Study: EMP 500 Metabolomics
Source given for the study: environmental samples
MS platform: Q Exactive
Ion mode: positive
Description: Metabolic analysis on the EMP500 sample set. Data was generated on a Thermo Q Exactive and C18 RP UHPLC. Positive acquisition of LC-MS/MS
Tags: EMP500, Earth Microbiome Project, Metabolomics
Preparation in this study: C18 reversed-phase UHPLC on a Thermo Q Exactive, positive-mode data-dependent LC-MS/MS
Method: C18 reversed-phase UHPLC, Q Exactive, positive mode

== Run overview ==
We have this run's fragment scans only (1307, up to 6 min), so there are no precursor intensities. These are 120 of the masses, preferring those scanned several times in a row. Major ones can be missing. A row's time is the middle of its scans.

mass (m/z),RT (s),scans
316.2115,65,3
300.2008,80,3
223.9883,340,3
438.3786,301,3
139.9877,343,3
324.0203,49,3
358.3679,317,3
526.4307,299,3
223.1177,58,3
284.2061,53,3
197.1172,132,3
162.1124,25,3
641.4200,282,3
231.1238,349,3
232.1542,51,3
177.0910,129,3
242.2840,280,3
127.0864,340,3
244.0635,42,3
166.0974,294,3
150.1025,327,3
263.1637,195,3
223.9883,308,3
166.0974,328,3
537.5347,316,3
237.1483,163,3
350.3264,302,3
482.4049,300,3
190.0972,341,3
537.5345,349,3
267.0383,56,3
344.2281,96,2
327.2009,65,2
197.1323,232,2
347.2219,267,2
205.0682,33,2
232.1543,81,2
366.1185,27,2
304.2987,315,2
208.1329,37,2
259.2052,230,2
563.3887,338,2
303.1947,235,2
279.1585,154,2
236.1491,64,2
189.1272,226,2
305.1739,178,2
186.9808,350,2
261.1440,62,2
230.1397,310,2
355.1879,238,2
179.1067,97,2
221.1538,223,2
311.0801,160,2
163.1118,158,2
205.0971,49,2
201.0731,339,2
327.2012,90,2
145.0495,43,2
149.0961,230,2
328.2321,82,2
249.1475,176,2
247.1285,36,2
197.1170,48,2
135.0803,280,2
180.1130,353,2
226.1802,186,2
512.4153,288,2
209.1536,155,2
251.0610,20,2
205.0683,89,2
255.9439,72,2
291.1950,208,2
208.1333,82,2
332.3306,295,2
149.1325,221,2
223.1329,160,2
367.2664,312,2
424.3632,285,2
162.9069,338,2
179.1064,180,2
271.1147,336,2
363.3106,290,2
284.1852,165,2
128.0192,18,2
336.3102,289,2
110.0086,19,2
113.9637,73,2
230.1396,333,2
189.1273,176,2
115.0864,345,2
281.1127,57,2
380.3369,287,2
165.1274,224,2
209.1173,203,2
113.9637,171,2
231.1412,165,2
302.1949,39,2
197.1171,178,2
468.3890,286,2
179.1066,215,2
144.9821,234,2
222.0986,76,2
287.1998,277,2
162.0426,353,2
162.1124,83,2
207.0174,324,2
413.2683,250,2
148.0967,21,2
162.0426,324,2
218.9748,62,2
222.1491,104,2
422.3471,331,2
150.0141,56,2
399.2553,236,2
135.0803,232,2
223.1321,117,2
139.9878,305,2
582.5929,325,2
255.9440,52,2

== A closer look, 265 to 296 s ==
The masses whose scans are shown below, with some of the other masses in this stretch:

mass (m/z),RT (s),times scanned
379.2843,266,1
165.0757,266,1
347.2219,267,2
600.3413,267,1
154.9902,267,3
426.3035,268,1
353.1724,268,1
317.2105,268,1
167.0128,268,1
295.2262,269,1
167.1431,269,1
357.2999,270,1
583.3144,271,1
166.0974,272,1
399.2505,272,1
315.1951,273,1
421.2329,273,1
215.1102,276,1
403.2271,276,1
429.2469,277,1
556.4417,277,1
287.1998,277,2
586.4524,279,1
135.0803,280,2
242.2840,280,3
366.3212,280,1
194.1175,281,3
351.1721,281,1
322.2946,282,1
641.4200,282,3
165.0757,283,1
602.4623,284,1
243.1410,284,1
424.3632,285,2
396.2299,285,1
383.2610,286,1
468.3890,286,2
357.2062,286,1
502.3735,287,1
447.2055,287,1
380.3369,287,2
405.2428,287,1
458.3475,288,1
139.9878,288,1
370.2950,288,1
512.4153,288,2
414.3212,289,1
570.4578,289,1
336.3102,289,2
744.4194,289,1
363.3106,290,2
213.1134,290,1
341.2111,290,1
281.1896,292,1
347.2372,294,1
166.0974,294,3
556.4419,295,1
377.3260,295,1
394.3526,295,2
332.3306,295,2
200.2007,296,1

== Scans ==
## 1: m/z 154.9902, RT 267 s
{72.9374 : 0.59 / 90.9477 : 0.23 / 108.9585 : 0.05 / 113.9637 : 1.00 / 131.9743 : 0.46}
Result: Reads as inorganic or metal-containing ion.

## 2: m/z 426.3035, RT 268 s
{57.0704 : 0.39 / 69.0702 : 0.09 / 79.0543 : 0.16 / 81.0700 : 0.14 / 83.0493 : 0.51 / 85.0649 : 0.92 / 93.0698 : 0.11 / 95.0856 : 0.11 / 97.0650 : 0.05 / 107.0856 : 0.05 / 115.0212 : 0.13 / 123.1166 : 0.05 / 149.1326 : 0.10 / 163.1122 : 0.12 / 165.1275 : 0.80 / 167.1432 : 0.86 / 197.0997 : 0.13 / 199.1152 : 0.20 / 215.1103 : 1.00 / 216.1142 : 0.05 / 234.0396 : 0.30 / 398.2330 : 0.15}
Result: Ion formula probably C24H44NO3S+.
Peak assignments:
m/z 215.1103 C11H19O2S+
m/z 199.1152 C11H19OS+
m/z 197.0997 C11H17OS+
m/z 167.1432 C11H19O+
m/z 165.1275 C11H17O+
m/z 163.1122 C11H15O+
m/z 149.1326 C11H17+
m/z 123.1166 C9H15+
m/z 115.0212 C5H7OS+
m/z 107.0856 C8H11+
m/z 97.0650 C6H9O+
m/z 95.0856 C7H11+
m/z 93.0698 C7H9+
m/z 85.0649 C5H9O+
m/z 83.0493 C5H7O+
m/z 81.0700 C6H9+
m/z 79.0543 C6H7+
m/z 69.0702 C5H9+
m/z 57.0704 C4H9+

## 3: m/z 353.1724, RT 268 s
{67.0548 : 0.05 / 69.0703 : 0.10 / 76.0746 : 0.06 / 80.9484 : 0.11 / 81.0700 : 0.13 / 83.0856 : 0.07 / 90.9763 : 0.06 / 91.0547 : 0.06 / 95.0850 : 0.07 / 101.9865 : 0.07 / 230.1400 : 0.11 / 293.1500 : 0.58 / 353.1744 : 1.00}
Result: Ion formula C20H26NaO4+; adduct and structure open.
Peak assignments:
m/z 353.1744 C20H26NaO4+ (precursor)
m/z 293.1500 C18H22NaO2+ (C2H4O2 lost)
m/z 95.0850 C7H11+
m/z 91.0547 C7H7+
m/z 83.0856 C6H11+
m/z 81.0700 C6H9+
m/z 69.0703 C5H9+
m/z 67.0548 C5H7+

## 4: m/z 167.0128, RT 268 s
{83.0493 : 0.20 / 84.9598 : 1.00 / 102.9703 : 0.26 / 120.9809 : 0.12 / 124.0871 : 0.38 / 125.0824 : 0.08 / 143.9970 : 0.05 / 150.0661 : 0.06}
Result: Reads as calcium adduct ion (CaC5H7N2O2+).

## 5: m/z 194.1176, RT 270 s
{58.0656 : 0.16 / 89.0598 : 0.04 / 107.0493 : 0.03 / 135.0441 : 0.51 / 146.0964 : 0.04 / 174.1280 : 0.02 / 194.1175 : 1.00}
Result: Tentatively (4-carboxyphenyl)methyl-trimethylazanium, C[N+](C)(C)Cc1ccc(C(=O)O)cc1 (C11H16NO2, [M]+).
Structure candidates for C11H16NO2 [M]+, most likely first:
57% (4-carboxyphenyl)methyl-trimethylazanium, C[N+](C)(C)Cc1ccc(C(=O)O)cc1
6% (3-carboxyphenyl)methyl-trimethylazanium, C[N+](C)(C)Cc1cccc(C(=O)O)c1
37% none of these
Peak assignments:
m/z 194.1175 C11H16NO2+ (precursor)
m/z 146.0964 C10H12N+ (CH4O2 lost)
m/z 135.0441 C8H7O2+ (C3H9N lost)
m/z 107.0493 C7H7O+ (C4H9NO lost)
m/z 58.0656 C3H8N+

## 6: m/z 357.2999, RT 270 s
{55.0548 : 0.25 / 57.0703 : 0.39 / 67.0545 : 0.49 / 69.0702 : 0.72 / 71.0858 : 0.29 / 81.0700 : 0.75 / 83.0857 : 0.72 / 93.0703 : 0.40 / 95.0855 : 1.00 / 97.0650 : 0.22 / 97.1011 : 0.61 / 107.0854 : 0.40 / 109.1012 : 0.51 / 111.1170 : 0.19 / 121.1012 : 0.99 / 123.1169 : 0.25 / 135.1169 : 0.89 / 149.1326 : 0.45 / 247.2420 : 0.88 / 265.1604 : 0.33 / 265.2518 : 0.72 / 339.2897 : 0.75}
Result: Ion formula C21H41O4+; adduct and structure open.
Peak assignments:
m/z 339.2897 C21H39O3+ (H2O lost)
m/z 265.2518 C18H33O+ (C3H8O3 lost)
m/z 247.2420 C18H31+
m/z 149.1326 C11H17+
m/z 135.1169 C10H15+
m/z 123.1169 C9H15+
m/z 121.1012 C9H13+
m/z 111.1170 C8H15+
m/z 109.1012 C8H13+
m/z 107.0854 C8H11+
m/z 97.1011 C7H13+
m/z 97.0650 C6H9O+
m/z 95.0855 C7H11+
m/z 93.0703 C7H9+
m/z 83.0857 C6H11+
m/z 81.0700 C6H9+
m/z 71.0858 C5H11+
m/z 69.0702 C5H9+
m/z 67.0545 C5H7+
m/z 57.0703 C4H9+
m/z 55.0548 C4H7+

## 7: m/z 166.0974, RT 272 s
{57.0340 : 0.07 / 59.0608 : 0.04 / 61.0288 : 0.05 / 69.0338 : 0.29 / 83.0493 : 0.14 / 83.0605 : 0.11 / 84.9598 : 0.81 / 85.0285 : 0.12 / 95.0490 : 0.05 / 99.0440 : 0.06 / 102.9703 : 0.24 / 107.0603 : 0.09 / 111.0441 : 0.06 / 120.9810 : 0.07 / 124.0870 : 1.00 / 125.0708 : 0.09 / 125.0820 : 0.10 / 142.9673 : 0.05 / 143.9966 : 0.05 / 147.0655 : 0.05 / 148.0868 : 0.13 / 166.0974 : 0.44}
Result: Likely formula C8H11N3O ([M+H]+, ion C8H12N3O+).
Peak assignments:
m/z 166.0974 C8H12N3O+ (precursor)
m/z 148.0868 C8H10N3+ (H2O lost)
m/z 125.0708 C6H9N2O+ (C2H3N lost)
m/z 124.0870 C6H10N3+ (C2H2O lost)
m/z 107.0603 C6H7N2+ (C2H5NO lost)
m/z 95.0490 C6H7O+ (C2H5N3 lost)
m/z 83.0605 C4H7N2+ (C4H5NO lost)
m/z 83.0493 C5H7O+ (C3H5N3 lost)
m/z 69.0338 C4H5O+ (C4H7N3 lost)
m/z 59.0608 C2H7N2+
m/z 57.0340 C3H5O+

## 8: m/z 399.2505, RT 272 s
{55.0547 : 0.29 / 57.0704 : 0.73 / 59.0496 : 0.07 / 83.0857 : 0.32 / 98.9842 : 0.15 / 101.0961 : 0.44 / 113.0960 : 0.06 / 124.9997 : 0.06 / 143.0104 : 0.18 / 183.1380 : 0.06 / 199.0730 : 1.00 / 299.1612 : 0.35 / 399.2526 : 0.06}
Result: Tri(butoxyethyl)phosphate, CCCCOCCOP(=O)(OCCOCCCC)OCCOCCCC; C18H39O7P, [M+H]+. No standard was run.
Structure candidates for C18H39O7P [M+H]+, most likely first:
97% Tri(butoxyethyl)phosphate, CCCCOCCOP(=O)(OCCOCCCC)OCCOCCCC
3% none of these
Peak assignments:
m/z 399.2526 C18H40O7P+ (precursor)
m/z 299.1612 C12H28O6P+ (*OP(=O)(OCCOCCCC)OCCOCCCC)
m/z 199.0730 C6H16O5P+
m/z 183.1380 C11H19O2+
m/z 143.0104 C2H8O5P+
m/z 124.9997 C2H6O4P+
m/z 113.0960 C7H13O+
m/z 101.0961 C6H13O+ (*CCOCCCC)
m/z 98.9842 H4O4P+
m/z 83.0857 C6H11+
m/z 59.0496 C3H7O+
m/z 57.0704 C4H9+ (*CCCC)
m/z 55.0547 C4H7+

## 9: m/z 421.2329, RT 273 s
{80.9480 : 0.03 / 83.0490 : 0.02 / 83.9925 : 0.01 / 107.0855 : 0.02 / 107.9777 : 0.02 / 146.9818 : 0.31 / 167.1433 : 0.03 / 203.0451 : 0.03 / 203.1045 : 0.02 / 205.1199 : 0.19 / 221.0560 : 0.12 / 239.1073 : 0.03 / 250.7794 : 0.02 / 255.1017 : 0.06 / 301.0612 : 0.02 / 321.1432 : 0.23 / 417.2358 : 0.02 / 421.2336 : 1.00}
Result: Elutes with scan 8, and together they fit one molecule, C18H39O7P, as [M+H]+ there and [M+Na]+ here. Tri(butoxyethyl)phosphate, CCCCOCCOP(=O)(OCCOCCCC)OCCOCCCC or a close isomer (C18H39O7P, [M+Na]+). Class: Organic phosphoric acids and derivatives.
Structure candidates for C18H39O7P [M+Na]+, most likely first:
53% Tri(butoxyethyl)phosphate, CCCCOCCOP(=O)(OCCOCCCC)OCCOCCCC
47% none of these
Peak assignments:
m/z 421.2336 C18H39NaO7P+ (precursor)
m/z 321.1432 C12H27NaO6P+
m/z 221.0560 C6H15NaO5P+
m/z 203.0451 C6H13NaO4P+
m/z 167.1433 C11H19O+
m/z 146.9818 C2H5NaO4P+
m/z 107.0855 C8H11+
m/z 83.0490 C5H7O+

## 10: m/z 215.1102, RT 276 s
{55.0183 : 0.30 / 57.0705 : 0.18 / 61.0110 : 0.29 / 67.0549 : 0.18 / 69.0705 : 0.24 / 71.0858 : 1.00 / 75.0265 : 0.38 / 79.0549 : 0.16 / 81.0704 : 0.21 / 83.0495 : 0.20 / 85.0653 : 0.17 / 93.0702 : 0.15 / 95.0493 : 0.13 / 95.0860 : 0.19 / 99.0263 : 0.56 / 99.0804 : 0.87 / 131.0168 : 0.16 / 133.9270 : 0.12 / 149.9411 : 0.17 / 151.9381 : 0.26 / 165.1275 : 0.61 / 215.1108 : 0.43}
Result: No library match. Ranked ion formulas (unconfirmed): C11H19O2S+, score 0.82. Assuming C11H19O2S+: fragment formulas: 165.1275 C11H17O+, 131.0168 C5H7O2S+, 99.0804 C6H11O+, 99.0263 C5H7S+, 95.0860 C7H11+, 95.0493 C6H7O+, 93.0702 C7H9+, 85.0653 C5H9O+, 83.0495 C5H7O+, 81.0704 C6H9+, 79.0549 C6H7+, 75.0265 C3H7S+, 71.0858 C5H11+, 69.0705 C5H9+, 67.0549 C5H7+, 61.0110 C2H5S+, 57.0705 C4H9+, 55.0183 C3H3O+.

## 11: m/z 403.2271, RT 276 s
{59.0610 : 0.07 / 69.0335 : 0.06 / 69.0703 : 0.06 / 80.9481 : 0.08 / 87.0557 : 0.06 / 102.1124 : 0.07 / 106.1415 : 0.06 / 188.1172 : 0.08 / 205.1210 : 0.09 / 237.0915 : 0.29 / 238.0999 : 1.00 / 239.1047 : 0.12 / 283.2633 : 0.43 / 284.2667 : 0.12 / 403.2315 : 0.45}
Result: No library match. No formula scored well. By mass alone: 87.0557 C3H7N2O+, 69.0703 C5H9+, 69.0335 C4H5O+, 59.0610 C2H7N2+.

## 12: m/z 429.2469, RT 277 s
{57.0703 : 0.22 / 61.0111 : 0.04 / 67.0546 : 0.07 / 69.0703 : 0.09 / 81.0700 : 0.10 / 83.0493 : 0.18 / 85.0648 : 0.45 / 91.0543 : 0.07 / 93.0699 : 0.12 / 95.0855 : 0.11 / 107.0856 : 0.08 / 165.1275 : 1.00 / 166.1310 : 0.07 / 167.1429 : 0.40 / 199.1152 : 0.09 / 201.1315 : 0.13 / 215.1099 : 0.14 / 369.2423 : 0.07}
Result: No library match. Ranked ion formulas (unconfirmed): C26H37O3S+, score 0.27. By mass alone: 107.0856 C8H11+, 95.0855 C7H11+, 93.0699 C7H9+, 91.0543 C7H7+, 85.0648 C5H9O+, 83.0493 C5H7O+, 81.0700 C6H9+, 69.0703 C5H9+, 67.0546 C5H7+, 57.0703 C4H9+.

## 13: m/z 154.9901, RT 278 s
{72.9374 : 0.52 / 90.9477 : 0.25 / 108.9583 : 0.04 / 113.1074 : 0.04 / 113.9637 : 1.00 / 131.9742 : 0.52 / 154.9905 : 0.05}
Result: Reads as inorganic or metal-containing ion.

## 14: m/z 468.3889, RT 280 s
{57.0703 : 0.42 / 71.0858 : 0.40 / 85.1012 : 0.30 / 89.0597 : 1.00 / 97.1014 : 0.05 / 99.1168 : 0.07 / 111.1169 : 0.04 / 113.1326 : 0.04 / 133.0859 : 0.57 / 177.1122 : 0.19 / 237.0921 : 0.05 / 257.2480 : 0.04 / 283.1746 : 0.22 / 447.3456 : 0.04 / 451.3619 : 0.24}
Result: Likely formula C24H50O7 ([M+NH4]+, ion C24H54NO7+). Class: Organooxygen compounds.
Structure candidates for C24H50O7 [M+NH4]+, most likely first:
56% Hexaethylene glycol monododecyl ether, CCCCCCCCCCCCOCCOCCOCCOCCOCCOCCO
44% none of these
Peak assignments:
m/z 451.3619 C24H51O7+ (NH3 lost)
m/z 283.1746 C12H27O7+
m/z 257.2480 C16H33O2+
m/z 113.1326 C8H17+
m/z 111.1169 C8H15+
m/z 99.1168 C7H15+
m/z 97.1014 C7H13+
m/z 85.1012 C6H13+
m/z 71.0858 C5H11+
m/z 57.0703 C4H9+

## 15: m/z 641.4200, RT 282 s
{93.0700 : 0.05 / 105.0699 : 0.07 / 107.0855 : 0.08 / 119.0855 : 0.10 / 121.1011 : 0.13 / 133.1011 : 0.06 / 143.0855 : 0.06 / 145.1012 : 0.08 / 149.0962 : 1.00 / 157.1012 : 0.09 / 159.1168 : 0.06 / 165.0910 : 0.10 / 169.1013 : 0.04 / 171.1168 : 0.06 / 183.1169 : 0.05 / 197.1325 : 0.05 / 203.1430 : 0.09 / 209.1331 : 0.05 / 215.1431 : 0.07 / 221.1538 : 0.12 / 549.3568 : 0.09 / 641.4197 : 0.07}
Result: Ion formula C42H57O5+; adduct and structure open.
Structure candidates for C42H58O6 [M+H-H2O]+, most likely first:
23% Fucoxanthin, CC(=O)OC1CC(C)(C)C(=C=CC(C)=CC=CC(C)=CC=CC=C(C)C=CC=C(C)C(=O)CC23OC2(C)CC(O)CC3(C)C)C(C)(O)C1
77% none of these
Peak assignments:
m/z 641.4197 C42H57O5+ (precursor)
m/z 549.3568 C35H49O5+ (C7H8 lost)
m/z 221.1538 C14H21O2+
m/z 215.1431 C15H19O+
m/z 209.1331 C16H17+
m/z 203.1430 C14H19O+
m/z 197.1325 C15H17+
m/z 183.1169 C14H15+
m/z 171.1168 C13H15+
m/z 169.1013 C13H13+
m/z 165.0910 C10H13O2+
m/z 159.1168 C12H15+
m/z 157.1012 C12H13+
m/z 149.0962 C10H13O+
m/z 145.1012 C11H13+
m/z 143.0855 C11H11+
m/z 133.1011 C10H13+
m/z 121.1011 C9H13+
m/z 119.0855 C9H11+
m/z 107.0855 C8H11+
m/z 105.0699 C8H9+
m/z 93.0700 C7H9+

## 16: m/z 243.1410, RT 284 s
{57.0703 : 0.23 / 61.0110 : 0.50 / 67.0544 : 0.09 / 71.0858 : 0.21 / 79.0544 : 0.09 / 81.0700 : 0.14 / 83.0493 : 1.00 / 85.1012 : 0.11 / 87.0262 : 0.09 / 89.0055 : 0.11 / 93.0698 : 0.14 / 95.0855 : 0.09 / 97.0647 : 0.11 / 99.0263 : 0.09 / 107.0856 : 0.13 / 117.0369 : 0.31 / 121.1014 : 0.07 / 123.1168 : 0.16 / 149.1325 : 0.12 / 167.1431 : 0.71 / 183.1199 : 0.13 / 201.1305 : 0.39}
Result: Tentatively S-(3-oxoundec-4-enyl) ethanethioate, CCCCCCC=CC(=O)CCSC(C)=O or a related isomer (C13H22O2S, [M+H]+). Class: Fatty Acyls.
Structure candidates for C13H22O2S [M+H]+, most likely first:
19% S-(3-oxoundec-4-enyl) ethanethioate, CCCCCCC=CC(=O)CCSC(C)=O
81% none of these
Peak assignments:
m/z 201.1305 C11H21OS+ (C2H2O lost)
m/z 183.1199 C11H19S+ (C2H4O2 lost)
m/z 167.1431 C11H19O+ (C2H4OS lost)
m/z 149.1325 C11H17+ (C2H6O2S lost)
m/z 123.1168 C9H15+
m/z 121.1014 C9H13+
m/z 117.0369 C5H9OS+
m/z 107.0856 C8H11+
m/z 99.0263 C5H7S+
m/z 97.0647 C6H9O+
m/z 95.0855 C7H11+
m/z 93.0698 C7H9+
m/z 89.0055 C3H5OS+
m/z 87.0262 C4H7S+
m/z 85.1012 C6H13+
m/z 83.0493 C5H7O+
m/z 81.0700 C6H9+
m/z 79.0544 C6H7+
m/z 71.0858 C5H11+
m/z 67.0544 C5H7+
m/z 61.0110 C2H5S+
m/z 57.0703 C4H9+

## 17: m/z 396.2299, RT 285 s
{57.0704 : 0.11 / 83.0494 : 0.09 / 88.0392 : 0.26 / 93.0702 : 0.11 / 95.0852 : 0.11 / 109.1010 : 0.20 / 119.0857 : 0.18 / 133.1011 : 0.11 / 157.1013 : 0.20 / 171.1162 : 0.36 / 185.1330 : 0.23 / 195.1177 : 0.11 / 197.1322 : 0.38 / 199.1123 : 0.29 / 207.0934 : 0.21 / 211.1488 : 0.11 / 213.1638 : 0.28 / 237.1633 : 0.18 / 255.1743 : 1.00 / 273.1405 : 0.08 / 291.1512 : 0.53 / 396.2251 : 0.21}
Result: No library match. Ranked ion formulas (unconfirmed): C21H35NO4P+, score 0.79. If right, neutral C21H34NO4P, [M+H]+. Assuming C21H35NO4P+: fragment formulas: 255.1743 C18H23O+, 237.1633 C18H21+, 213.1638 C16H21+, 211.1488 C16H19+, 199.1123 C14H15O+, 197.1322 C15H17+, 195.1177 C15H15+, 185.1330 C14H17+, 171.1162 C13H15+, 157.1013 C12H13+, 133.1011 C10H13+, 119.0857 C9H11+, 109.1010 C8H13+, 95.0852 C7H11+, 93.0702 C7H9+, 83.0494 C5H7O+, 57.0704 C4H9+.

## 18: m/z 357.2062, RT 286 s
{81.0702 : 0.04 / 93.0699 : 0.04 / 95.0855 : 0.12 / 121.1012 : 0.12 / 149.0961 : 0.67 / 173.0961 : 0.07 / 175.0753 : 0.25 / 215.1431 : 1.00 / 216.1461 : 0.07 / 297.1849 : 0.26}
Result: Ion formula C22H29O4+; adduct and structure open. Class: Prenol lipids.
Peak assignments:
m/z 297.1849 C20H25O2+ (C2H4O2 lost)
m/z 215.1431 C15H19O+
m/z 175.0753 C11H11O2+
m/z 173.0961 C12H13O+
m/z 149.0961 C10H13O+
m/z 121.1012 C9H13+
m/z 95.0855 C7H11+
m/z 93.0699 C7H9+
m/z 81.0702 C6H9+

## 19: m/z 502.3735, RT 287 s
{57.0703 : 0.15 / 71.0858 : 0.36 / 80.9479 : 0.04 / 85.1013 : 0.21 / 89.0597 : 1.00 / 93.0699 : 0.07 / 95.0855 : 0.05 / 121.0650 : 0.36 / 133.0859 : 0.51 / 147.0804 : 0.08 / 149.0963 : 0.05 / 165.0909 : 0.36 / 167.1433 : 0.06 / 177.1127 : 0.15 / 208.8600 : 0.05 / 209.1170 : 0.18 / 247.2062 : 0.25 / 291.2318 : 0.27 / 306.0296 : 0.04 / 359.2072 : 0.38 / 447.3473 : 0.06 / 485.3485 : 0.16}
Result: Ion formula C27H52NO7+; adduct and structure open. Class: Benzene and substituted derivatives.
Peak assignments:
m/z 485.3485 C27H49O7+ (NH3 lost)
m/z 359.2072 C18H31O7+
m/z 247.2062 C17H27O+
m/z 209.1170 C12H17O3+
m/z 167.1433 C11H19O+
m/z 165.0909 C10H13O2+
m/z 149.0963 C10H13O+
m/z 147.0804 C10H11O+
m/z 121.0650 C8H9O+
m/z 95.0855 C7H11+
m/z 93.0699 C7H9+
m/z 85.1013 C6H13+
m/z 71.0858 C5H11+
m/z 57.0703 C4H9+

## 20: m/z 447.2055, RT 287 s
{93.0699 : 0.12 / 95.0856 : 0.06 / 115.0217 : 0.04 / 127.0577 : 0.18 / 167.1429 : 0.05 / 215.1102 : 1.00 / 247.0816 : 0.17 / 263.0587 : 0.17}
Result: Ion formula probably C22H31N4O4S+.
Peak assignments:
m/z 263.0587 C11H11N4O2S+
m/z 247.0816 C11H11N4O3+
m/z 215.1102 C11H19O2S+
m/z 167.1429 C11H19O+
m/z 127.0577 C7H11S+
m/z 115.0217 C5H7OS+
m/z 95.0856 C7H11+
m/z 93.0699 C7H9+

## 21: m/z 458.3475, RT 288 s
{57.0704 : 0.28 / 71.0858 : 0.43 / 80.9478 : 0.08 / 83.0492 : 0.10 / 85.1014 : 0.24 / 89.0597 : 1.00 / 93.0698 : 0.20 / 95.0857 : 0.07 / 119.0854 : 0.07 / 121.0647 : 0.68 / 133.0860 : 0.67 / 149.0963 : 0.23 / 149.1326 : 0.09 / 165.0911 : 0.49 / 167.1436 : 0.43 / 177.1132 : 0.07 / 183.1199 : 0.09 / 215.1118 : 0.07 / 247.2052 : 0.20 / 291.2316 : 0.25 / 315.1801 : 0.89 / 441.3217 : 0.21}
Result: Ion formula C25H48NO6+; adduct and structure open.
Peak assignments:
m/z 441.3217 C25H45O6+ (NH3 lost)
m/z 315.1801 C16H27O6+
m/z 247.2052 C17H27O+
m/z 167.1436 C11H19O+
m/z 165.0911 C10H13O2+
m/z 149.1326 C11H17+
m/z 149.0963 C10H13O+
m/z 121.0647 C8H9O+
m/z 119.0854 C9H11+
m/z 95.0857 C7H11+
m/z 93.0698 C7H9+
m/z 85.1014 C6H13+
m/z 83.0492 C5H7O+
m/z 71.0858 C5H11+
m/z 57.0704 C4H9+

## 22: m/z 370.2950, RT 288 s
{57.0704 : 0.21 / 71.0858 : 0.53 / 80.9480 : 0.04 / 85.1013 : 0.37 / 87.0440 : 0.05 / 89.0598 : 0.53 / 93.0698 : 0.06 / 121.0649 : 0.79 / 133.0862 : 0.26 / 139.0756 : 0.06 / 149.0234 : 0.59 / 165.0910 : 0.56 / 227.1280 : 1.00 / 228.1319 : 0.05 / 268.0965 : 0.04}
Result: Likely formula C21H36O4 ([M+NH4]+, ion C21H40NO4+).
Peak assignments:
m/z 227.1280 C12H19O4+
m/z 165.0910 C10H13O2+
m/z 139.0756 C8H11O2+
m/z 121.0649 C8H9O+
m/z 93.0698 C7H9+
m/z 87.0440 C4H7O2+
m/z 85.1013 C6H13+
m/z 71.0858 C5H11+
m/z 57.0704 C4H9+

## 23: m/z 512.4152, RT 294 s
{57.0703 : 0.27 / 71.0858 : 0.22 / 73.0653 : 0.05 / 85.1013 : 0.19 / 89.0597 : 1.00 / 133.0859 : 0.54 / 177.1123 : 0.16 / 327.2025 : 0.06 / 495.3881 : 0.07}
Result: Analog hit: Polidocanol | CCCCCCCCCCCCOCCOCCOCCOCCOCCOCCOCCOCCOCCO | [M+NH4]+ | delta -88.0524 | -C4H8O2. So [M+NH4]+ of C26H54O8. The link is tentative.
Peak assignments:
m/z 495.3881 C26H55O8+ (NH3 lost)
m/z 327.2025 C14H31O8+
m/z 177.1123 C8H17O4+
m/z 133.0859 C6H13O3+
m/z 89.0597 C4H9O2+
m/z 85.1013 C6H13+
m/z 73.0653 C4H9O+
m/z 71.0858 C5H11+
m/z 57.0703 C4H9+

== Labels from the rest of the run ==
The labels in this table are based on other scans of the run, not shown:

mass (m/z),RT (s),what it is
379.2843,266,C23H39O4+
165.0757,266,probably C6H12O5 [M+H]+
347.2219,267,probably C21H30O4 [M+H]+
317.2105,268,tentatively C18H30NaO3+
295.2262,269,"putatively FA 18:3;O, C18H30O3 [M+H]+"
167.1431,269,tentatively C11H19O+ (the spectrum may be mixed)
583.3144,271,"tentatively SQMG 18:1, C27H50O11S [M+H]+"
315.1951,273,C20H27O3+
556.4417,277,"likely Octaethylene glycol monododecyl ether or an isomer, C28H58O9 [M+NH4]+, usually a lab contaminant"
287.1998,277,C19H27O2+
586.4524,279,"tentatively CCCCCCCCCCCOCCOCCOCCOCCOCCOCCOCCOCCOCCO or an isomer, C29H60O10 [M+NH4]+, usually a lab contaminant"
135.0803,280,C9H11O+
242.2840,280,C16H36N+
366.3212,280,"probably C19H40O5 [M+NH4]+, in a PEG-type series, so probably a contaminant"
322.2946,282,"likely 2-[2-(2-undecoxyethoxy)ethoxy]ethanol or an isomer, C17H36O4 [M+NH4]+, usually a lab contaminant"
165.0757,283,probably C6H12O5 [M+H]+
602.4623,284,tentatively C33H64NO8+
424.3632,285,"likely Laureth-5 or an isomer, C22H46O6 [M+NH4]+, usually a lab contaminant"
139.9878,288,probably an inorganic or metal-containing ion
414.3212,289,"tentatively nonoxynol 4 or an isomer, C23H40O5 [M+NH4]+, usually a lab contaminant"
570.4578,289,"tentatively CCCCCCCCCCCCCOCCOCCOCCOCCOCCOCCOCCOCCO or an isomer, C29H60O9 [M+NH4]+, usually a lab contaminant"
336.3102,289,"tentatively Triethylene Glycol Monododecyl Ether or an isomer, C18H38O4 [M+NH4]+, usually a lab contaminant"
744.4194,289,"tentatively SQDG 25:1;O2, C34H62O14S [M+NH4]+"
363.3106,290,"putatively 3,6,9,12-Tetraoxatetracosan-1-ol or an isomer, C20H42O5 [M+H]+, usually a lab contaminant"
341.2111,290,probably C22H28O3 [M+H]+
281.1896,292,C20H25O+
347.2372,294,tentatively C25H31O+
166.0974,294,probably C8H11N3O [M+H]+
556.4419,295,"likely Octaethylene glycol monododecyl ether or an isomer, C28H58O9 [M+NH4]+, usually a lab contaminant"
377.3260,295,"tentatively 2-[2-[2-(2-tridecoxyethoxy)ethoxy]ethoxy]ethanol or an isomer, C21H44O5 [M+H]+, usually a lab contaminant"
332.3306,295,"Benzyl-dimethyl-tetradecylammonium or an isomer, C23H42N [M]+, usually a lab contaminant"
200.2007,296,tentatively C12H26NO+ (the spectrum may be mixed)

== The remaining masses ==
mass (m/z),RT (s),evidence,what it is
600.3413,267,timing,probably [M+NH4]+ of the molecule that gives 583.3144 (tentatively SQMG 18:1)
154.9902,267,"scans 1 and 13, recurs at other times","probably an inorganic or metal-containing ion (perhaps background, or a peak's tail)"
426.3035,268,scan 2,tentatively C24H44NO3S+
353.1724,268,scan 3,C20H26NaO4+
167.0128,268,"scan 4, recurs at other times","probably a calcium adduct ion (perhaps background, or a peak's tail)"
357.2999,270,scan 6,C21H41O4+
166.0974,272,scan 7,probably C8H11N3O [M+H]+
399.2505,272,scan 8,"Tri(butoxyethyl)phosphate, C18H39O7P [M+H]+, usually a lab contaminant"
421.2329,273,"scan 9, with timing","probably [M+Na]+ of the molecule that gives 399.2505 (Tri(butoxyethyl)phosphate), usually a lab contaminant"
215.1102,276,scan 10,not assigned
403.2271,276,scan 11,not assigned
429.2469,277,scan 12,not assigned
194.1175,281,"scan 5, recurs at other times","tentatively (4-carboxyphenyl)methyl-trimethylazanium, C11H16NO2 [M]+, usually a lab contaminant (perhaps background, or a peak's tail)"
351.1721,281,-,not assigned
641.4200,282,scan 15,C42H57O5+
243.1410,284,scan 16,"tentatively S-(3-oxoundec-4-enyl) ethanethioate or an isomer, C13H22O2S [M+H]+"
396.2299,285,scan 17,not assigned
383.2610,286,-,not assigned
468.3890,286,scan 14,"probably C24H50O7 [M+NH4]+, in a PEG-type series, so probably a contaminant"
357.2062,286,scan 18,C22H29O4+
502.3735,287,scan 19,C27H52NO7+
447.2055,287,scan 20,tentatively C22H31N4O4S+
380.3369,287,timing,"probably [M+NH4]+ of the molecule that gives 363.3106 (putatively 3,6,9,12-Tetraoxatetracosan-1-ol or an isomer), usually a lab contaminant"
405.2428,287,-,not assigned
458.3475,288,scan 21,C25H48NO6+
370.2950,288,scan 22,probably C21H36O4 [M+NH4]+
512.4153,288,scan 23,"probably C26H54O8 [M+NH4]+, in a PEG-type series, so probably a contaminant"
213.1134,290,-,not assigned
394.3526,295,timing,"probably [M+NH4]+ of the molecule that gives 377.3260 (C21H44O5), usually a lab contaminant"

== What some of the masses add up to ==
- At 271 s, 2 masses probably come from one molecule, tentatively SQMG 18:1 (C27H50O11S): 583.3144 [M+H]+ and 600.3413 [M+NH4]+.
- At 272 s, 2 masses probably come from one molecule, Tri(butoxyethyl)phosphate (C18H39O7P), usually a lab contaminant: 399.2505 [M+H]+ and 421.2329 [M+Na]+.
- At 290 s, 2 masses probably come from one molecule, putatively 3,6,9,12-Tetraoxatetracosan-1-ol or an isomer (C20H42O5), usually a lab contaminant: 363.3106 [M+H]+ and 380.3369 [M+NH4]+.
- At 295 s, 2 masses probably come from one molecule, tentatively 2-[2-[2-(2-tridecoxyethoxy)ethoxy]ethoxy]ethanol or an isomer (C21H44O5), usually a lab contaminant: 377.3260 [M+H]+ and 394.3526 [M+NH4]+.